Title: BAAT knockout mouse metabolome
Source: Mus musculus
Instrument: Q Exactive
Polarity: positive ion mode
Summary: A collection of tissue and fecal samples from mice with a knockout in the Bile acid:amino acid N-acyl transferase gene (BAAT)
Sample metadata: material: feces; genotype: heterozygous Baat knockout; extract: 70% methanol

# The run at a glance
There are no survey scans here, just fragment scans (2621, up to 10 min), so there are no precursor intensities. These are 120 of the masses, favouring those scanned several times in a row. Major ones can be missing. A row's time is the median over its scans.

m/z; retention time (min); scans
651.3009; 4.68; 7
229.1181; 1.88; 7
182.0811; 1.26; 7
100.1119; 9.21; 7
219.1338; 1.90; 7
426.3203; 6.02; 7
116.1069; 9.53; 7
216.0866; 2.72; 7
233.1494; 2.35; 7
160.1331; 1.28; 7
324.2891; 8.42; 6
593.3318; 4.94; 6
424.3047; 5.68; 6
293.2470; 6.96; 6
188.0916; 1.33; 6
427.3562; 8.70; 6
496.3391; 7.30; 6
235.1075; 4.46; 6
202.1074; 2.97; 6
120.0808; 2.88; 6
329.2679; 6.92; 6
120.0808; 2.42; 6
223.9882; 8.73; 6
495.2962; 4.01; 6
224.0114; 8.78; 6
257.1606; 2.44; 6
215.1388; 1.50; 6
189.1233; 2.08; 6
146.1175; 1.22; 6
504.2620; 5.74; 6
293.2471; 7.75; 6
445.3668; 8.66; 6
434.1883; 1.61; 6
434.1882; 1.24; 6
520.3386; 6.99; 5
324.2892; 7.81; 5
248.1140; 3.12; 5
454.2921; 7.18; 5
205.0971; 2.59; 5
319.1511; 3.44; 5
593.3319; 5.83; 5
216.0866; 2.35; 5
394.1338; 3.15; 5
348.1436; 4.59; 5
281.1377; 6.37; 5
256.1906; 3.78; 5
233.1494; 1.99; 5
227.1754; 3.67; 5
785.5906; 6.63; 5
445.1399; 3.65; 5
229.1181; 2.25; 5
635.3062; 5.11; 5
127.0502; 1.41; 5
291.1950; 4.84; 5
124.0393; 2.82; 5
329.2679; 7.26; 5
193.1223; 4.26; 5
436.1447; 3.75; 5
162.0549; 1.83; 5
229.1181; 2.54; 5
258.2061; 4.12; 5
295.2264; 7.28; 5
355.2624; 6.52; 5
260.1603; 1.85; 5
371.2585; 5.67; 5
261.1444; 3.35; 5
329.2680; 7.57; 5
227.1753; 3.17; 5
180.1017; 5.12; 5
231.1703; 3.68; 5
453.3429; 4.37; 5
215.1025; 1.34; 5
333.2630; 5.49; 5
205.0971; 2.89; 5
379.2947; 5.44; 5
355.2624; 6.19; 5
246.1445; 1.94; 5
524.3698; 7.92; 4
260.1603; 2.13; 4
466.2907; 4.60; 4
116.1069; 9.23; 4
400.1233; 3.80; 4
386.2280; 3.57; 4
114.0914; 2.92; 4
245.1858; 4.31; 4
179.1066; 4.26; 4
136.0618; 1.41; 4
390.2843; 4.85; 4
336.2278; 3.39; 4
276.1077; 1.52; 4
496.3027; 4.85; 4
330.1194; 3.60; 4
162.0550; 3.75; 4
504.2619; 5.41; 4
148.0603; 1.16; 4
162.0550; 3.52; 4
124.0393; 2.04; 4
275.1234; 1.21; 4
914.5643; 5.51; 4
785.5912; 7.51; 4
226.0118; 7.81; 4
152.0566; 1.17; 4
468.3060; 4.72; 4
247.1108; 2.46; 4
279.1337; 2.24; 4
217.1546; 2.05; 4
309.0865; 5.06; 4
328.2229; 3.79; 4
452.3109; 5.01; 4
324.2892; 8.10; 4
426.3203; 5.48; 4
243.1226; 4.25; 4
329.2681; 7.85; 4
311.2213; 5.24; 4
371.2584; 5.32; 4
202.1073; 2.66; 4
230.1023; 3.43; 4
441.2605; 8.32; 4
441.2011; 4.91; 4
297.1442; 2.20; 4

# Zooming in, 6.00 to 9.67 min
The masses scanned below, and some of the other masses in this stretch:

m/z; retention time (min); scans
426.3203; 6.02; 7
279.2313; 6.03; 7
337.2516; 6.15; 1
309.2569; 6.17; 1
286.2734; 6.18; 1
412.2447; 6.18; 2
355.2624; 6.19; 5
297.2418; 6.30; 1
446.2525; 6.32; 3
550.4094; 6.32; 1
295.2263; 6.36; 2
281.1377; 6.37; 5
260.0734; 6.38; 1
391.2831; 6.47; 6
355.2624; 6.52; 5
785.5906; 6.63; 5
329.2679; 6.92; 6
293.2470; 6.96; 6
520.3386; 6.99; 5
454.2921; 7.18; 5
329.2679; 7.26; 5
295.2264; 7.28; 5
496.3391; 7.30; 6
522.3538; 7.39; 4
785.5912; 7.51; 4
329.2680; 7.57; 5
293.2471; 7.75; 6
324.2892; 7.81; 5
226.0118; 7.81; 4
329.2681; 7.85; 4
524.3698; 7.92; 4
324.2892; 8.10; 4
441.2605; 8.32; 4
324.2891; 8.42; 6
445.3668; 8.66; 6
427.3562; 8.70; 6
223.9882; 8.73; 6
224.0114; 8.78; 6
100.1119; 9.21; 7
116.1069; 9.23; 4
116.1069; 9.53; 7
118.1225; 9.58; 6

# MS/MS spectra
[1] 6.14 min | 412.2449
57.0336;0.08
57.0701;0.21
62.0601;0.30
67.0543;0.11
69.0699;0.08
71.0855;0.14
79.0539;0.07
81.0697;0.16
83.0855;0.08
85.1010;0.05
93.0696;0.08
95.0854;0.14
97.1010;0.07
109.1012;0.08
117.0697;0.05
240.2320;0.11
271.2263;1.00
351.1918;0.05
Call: LPE 13:0, C18H38NO7P, [M+H]+; lysophosphatidylethanolamine by its class-specific fragments.
Assigned peaks: 351.1918 C16H32O6P+; 271.2263 C16H31O3+; 240.2320 C15H30NO+; 117.0697 C9H9+; 109.1012 C8H13+; 97.1010 C7H13+; 95.0854 C7H11+; 93.0696 C7H9+; 85.1010 C6H13+; 83.0855 C6H11+; 81.0697 C6H9+; 79.0539 C6H7+; 71.0855 C5H11+; 69.0699 C5H9+; 67.0543 C5H7+; 62.0601 C2H8NO+; 57.0701 C4H9+; 57.0336 C3H5O+

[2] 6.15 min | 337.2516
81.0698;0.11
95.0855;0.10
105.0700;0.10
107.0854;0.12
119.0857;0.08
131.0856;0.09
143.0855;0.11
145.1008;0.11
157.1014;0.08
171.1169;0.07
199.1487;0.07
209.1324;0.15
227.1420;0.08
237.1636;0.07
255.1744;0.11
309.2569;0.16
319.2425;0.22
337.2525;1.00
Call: Composition C24H33O+; not identified further. May be an in-source fragment. Confidence 0.96.
Assigned peaks: 337.2525 C24H33O+ (precursor); 319.2425 C24H31+; 309.2569 C23H33+; 255.1744 C18H23O+; 237.1636 C18H21+; 227.1420 C16H19O+; 209.1324 C16H17+; 199.1487 C15H19+; 171.1169 C13H15+; 157.1014 C12H13+; 145.1008 C11H13+; 143.0855 C11H11+; 131.0856 C10H11+; 119.0857 C9H11+; 107.0854 C8H11+; 105.0700 C8H9+; 95.0855 C7H11+; 81.0698 C6H9+

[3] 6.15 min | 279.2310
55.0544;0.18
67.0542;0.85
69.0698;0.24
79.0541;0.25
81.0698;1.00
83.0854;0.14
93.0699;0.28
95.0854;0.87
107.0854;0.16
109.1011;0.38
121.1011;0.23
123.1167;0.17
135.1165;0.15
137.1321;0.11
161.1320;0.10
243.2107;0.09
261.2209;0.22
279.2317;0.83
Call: Composition C18H31O2+; not identified further. Confidence 1.00. Class: Fatty Acyls. May be an in-source fragment.
Assigned peaks: 279.2317 C18H31O2+ (precursor); 261.2209 C18H29O+; 243.2107 C18H27+; 161.1320 C12H17+; 137.1321 C10H17+; 135.1165 C10H15+; 123.1167 C9H15+; 121.1011 C9H13+; 109.1011 C8H13+; 107.0854 C8H11+; 95.0854 C7H11+; 93.0699 C7H9+; 83.0854 C6H11+; 81.0698 C6H9+; 79.0541 C6H7+; 69.0698 C5H9+; 67.0542 C5H7+; 55.0544 C4H7+

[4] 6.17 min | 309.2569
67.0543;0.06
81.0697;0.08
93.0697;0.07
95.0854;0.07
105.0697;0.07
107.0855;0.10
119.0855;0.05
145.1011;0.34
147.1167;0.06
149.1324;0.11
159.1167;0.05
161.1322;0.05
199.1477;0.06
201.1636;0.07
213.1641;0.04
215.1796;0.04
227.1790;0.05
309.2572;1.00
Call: Composition C23H33+; not identified further. May be an in-source fragment. Confidence 0.95.
Assigned peaks: 309.2572 C23H33+ (precursor); 227.1790 C17H23+; 215.1796 C16H23+; 213.1641 C16H21+; 201.1636 C15H21+; 199.1477 C15H19+; 161.1322 C12H17+; 159.1167 C12H15+; 149.1324 C11H17+; 147.1167 C11H15+; 145.1011 C11H13+; 119.0855 C9H11+; 107.0855 C8H11+; 105.0697 C8H9+; 95.0854 C7H11+; 93.0697 C7H9+; 81.0697 C6H9+; 67.0543 C5H7+

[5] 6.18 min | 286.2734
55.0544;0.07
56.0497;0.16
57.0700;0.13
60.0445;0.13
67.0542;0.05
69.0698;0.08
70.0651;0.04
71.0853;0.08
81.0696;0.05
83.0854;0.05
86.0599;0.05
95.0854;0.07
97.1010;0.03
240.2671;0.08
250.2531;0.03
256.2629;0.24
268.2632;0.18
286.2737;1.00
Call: Composition C17H36NO2+; not identified further. Confidence 1.00. Class: Organooxygen compounds.
Assigned peaks: 286.2737 C17H36NO2+ (precursor); 268.2632 C17H34NO+; 256.2629 C16H34NO+; 250.2531 C17H32N+; 97.1010 C7H13+; 95.0854 C7H11+; 86.0599 C4H8NO+; 83.0854 C6H11+; 81.0696 C6H9+; 71.0853 C5H11+; 70.0651 C4H8N+; 69.0698 C5H9+; 67.0542 C5H7+; 60.0445 C2H6NO+; 57.0700 C4H9+; 56.0497 C3H6N+; 55.0544 C4H7+

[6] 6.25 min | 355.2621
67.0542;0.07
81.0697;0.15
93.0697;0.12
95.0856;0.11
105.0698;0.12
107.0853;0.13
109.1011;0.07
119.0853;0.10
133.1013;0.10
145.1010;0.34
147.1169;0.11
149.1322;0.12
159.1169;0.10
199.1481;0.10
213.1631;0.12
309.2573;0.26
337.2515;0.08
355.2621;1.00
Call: Composition C24H35O2+; not identified further. Confidence 1.00. Class: Steroids and steroid derivatives. May be an in-source fragment.
Assigned peaks: 355.2621 C24H35O2+ (precursor); 337.2515 C24H33O+; 309.2573 C23H33+; 213.1631 C16H21+; 199.1481 C15H19+; 159.1169 C12H15+; 149.1322 C11H17+; 147.1169 C11H15+; 145.1010 C11H13+; 133.1013 C10H13+; 119.0853 C9H11+; 109.1011 C8H13+; 107.0853 C8H11+; 105.0698 C8H9+; 95.0856 C7H11+; 93.0697 C7H9+; 81.0697 C6H9+; 67.0542 C5H7+

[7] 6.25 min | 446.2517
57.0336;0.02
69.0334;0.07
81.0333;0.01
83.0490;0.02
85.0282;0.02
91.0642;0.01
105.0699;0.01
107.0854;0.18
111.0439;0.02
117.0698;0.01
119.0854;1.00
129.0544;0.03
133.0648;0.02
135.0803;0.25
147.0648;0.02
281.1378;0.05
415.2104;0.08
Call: Ion C25H36NO6+, likely [M+NH4]+ of C25H32O6; structure open. Confidence 0.90.
Assigned peaks: 415.2104 C24H31O6+; 281.1378 C15H21O5+; 135.0803 C9H11O+; 119.0854 C9H11+; 107.0854 C8H11+; 69.0334 C4H5O+
Structure candidates for C25H32O6 [M+NH4]+, most likely first: 13% Cc1ccc(C2OC(C(O)CO)C3OC(c4ccc(C)c(C)c4)OC(C)C3O2)cc1C; 9% Cc1ccc(C2OC3COC(c4ccc(C(C)C)cc4)OC3C(C(O)CO)O2)cc1C; 5% Cc1ccc(C2OCC3OC(c4ccc(C(C)C)cc4)OC(C(O)CO)C3O2)cc1C; 73% not listed

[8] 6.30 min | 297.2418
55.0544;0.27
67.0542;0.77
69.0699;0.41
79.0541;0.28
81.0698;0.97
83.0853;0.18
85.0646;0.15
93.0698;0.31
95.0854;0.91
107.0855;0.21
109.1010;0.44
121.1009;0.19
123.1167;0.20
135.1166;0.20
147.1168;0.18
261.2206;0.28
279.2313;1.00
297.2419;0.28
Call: Composition C18H33O3+; not identified further. Confidence 1.00.
Assigned peaks: 297.2419 C18H33O3+ (precursor); 279.2313 C18H31O2+; 261.2206 C18H29O+; 147.1168 C11H15+; 135.1166 C10H15+; 123.1167 C9H15+; 121.1009 C9H13+; 109.1010 C8H13+; 107.0855 C8H11+; 95.0854 C7H11+; 93.0698 C7H9+; 85.0646 C5H9O+; 83.0853 C6H11+; 81.0698 C6H9+; 79.0541 C6H7+; 69.0699 C5H9+; 67.0542 C5H7+; 55.0544 C4H7+

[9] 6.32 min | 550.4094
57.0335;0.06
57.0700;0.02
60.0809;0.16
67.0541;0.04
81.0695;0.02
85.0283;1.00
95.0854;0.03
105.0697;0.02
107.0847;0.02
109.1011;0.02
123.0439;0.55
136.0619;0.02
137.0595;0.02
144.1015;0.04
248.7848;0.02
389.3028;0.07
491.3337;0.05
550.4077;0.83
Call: Ion C32H56NO6+, likely [M+H]+ of C32H55NO6; structure open. Confidence 0.98. Class: Fatty Acyls.
Assigned peaks: 550.4077 C32H56NO6+ (precursor); 389.3028 C25H41O3+; 144.1015 C7H14NO2+; 123.0439 C7H7O2+; 85.0283 C4H5O2+; 60.0809 C3H10N+; 57.0335 C3H5O+
Structure candidates for C32H55NO6 [M+H]+, most likely first: 23% C[N+](C)(C)CC(CC(=O)[O-])OC(=O)CCCCCCCCCCCCCCCCCCc1cc(O)cc(O)c1 (in silico); 77% not listed

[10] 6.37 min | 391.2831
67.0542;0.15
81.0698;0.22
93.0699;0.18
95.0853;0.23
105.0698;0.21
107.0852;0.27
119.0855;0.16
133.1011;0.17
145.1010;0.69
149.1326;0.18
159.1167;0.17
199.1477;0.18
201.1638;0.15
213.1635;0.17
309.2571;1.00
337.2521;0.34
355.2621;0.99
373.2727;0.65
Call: [M+H]+, C24H38O4, CC(CCC(=O)O)C1CCC2C3CCC4CC(O)CCC4(C)C3CC(=O)C12C, 12-Ketolithocholic acid [level 2]. Compound class: Steroids and steroid derivatives.
Assigned peaks: 373.2727 C24H37O3+; 355.2621 C24H35O2+; 337.2521 C24H33O+; 309.2571 C23H33+; 213.1635 C16H21+; 201.1638 C15H21+; 199.1477 C15H19+; 159.1167 C12H15+; 149.1326 C11H17+; 145.1010 C11H13+; 133.1011 C10H13+; 119.0855 C9H11+; 107.0852 C8H11+; 105.0698 C8H9+; 95.0853 C7H11+; 93.0699 C7H9+; 81.0698 C6H9+

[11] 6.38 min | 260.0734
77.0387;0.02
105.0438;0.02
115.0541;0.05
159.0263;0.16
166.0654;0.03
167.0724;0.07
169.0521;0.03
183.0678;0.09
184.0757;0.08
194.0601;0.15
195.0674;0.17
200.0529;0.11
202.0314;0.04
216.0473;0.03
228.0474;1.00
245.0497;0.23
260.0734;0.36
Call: Ion C14H14NO2S+, likely [M+H]+ of C14H13NO2S; structure open. Confidence 0.85.
Assigned peaks: 260.0734 C14H14NO2S+ (precursor); 245.0497 C13H11NO2S+•; 228.0474 C13H10NOS+; 202.0314 C11H8NOS+; 200.0529 C12H10NS+; 195.0674 C13H9NO+•; 194.0601 C13H8NO+; 184.0757 C12H10NO+; 159.0263 C10H7S+; 115.0541 C9H7+
Structure candidates for C14H13NO2S [M+H]+, most likely first: 12% COC(=O)C1=CSC(C)c2c1[nH]c1ccccc21; 88% not listed

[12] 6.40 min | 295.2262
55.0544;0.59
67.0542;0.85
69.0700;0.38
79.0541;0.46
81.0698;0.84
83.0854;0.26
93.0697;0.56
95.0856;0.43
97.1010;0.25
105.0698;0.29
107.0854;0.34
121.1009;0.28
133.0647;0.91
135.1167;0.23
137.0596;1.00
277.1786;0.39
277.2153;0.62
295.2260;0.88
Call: Composition C18H31O3+; not identified further. Confidence 1.00.
Assigned peaks: 295.2260 C18H31O3+ (precursor); 277.2153 C18H29O2+; 137.0596 C8H9O2+; 135.1167 C10H15+; 133.0647 C9H9O+; 121.1009 C9H13+; 107.0854 C8H11+; 105.0698 C8H9+; 97.1010 C7H13+; 95.0856 C7H11+; 93.0697 C7H9+; 83.0854 C6H11+; 81.0698 C6H9+; 79.0541 C6H7+; 69.0700 C5H9+; 67.0542 C5H7+; 55.0544 C4H7+

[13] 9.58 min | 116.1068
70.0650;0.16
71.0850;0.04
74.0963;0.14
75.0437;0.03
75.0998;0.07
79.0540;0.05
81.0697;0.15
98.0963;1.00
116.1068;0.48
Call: Composition C6H14NO+; not identified further. Confidence 1.00. Class: Organooxygen compounds.
Assigned peaks: 116.1068 C6H14NO+ (precursor); 98.0963 C6H12N+; 81.0697 C6H9+; 74.0963 C4H12N+; 70.0650 C4H8N+

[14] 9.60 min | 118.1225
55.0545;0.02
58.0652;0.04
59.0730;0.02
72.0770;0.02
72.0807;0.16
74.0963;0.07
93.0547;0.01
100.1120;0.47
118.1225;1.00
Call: Ion C6H16NO+, likely [M+H]+ of C6H15NO; structure open. Confidence 1.00.
Assigned peaks: 118.1225 C6H16NO+ (precursor); 100.1120 C6H14N+; 74.0963 C4H12N+; 72.0807 C4H10N+; 58.0652 C3H8N+
Structure candidates for C6H15NO [M+H]+, most likely first: 46% N,N-Diethylethanolamine, CCN(CC)CCO; 5% 3-(ethylamino)butan-2-ol, CCNC(C)C(C)O; 49% not listed

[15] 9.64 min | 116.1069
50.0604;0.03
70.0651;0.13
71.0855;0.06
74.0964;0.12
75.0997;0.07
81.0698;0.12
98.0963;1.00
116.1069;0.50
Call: Composition C6H14NO+; not identified further. Confidence 1.00. Class: Organooxygen compounds.
Assigned peaks: 116.1069 C6H14NO+ (precursor); 98.0963 C6H12N+; 81.0698 C6H9+; 74.0964 C4H12N+; 71.0855 C5H11+; 70.0651 C4H8N+

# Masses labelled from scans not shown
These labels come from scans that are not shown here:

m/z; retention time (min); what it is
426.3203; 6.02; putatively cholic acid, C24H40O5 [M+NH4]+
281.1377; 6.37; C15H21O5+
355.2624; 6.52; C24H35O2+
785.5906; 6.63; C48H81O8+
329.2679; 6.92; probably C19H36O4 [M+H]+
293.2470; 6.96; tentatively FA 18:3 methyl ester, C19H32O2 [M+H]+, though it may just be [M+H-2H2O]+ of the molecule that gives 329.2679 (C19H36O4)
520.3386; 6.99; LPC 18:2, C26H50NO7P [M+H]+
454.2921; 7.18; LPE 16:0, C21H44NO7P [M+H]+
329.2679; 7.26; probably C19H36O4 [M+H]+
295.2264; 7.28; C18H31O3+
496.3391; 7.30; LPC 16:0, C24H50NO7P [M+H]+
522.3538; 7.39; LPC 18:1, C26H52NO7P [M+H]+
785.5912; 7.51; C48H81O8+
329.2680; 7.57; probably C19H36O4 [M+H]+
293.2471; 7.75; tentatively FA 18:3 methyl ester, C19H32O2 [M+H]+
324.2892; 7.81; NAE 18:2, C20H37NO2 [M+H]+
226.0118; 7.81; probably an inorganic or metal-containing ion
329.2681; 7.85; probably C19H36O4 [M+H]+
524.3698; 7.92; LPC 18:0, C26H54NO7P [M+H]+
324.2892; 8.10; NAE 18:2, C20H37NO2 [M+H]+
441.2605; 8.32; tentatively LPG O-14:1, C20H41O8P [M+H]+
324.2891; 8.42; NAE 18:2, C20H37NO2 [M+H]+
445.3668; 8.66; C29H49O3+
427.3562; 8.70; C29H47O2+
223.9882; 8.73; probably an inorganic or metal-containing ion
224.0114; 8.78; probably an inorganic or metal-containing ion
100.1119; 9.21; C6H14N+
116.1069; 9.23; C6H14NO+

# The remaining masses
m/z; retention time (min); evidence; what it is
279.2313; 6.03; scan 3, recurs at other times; C18H31O2+ (perhaps background, or a peak's tail)
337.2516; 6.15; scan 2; C24H33O+
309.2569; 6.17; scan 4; C23H33+
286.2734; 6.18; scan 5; C17H36NO2+
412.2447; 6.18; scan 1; LPE 13:0, C18H38NO7P [M+H]+
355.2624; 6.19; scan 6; C24H35O2+
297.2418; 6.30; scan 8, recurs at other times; C18H33O3+ (perhaps background, or a peak's tail)
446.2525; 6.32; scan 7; probably C25H32O6 [M+NH4]+
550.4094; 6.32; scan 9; probably C32H55NO6 [M+H]+
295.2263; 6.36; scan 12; C18H31O3+
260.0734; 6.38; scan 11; probably C14H13NO2S [M+H]+
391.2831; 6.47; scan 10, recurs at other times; putatively 12-Ketolithocholic acid, C24H38O4 [M+H]+ (perhaps background, or a peak's tail)
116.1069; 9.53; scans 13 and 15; C6H14NO+
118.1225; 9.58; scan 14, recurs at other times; probably C6H15NO [M+H]+ (perhaps background, or a peak's tail)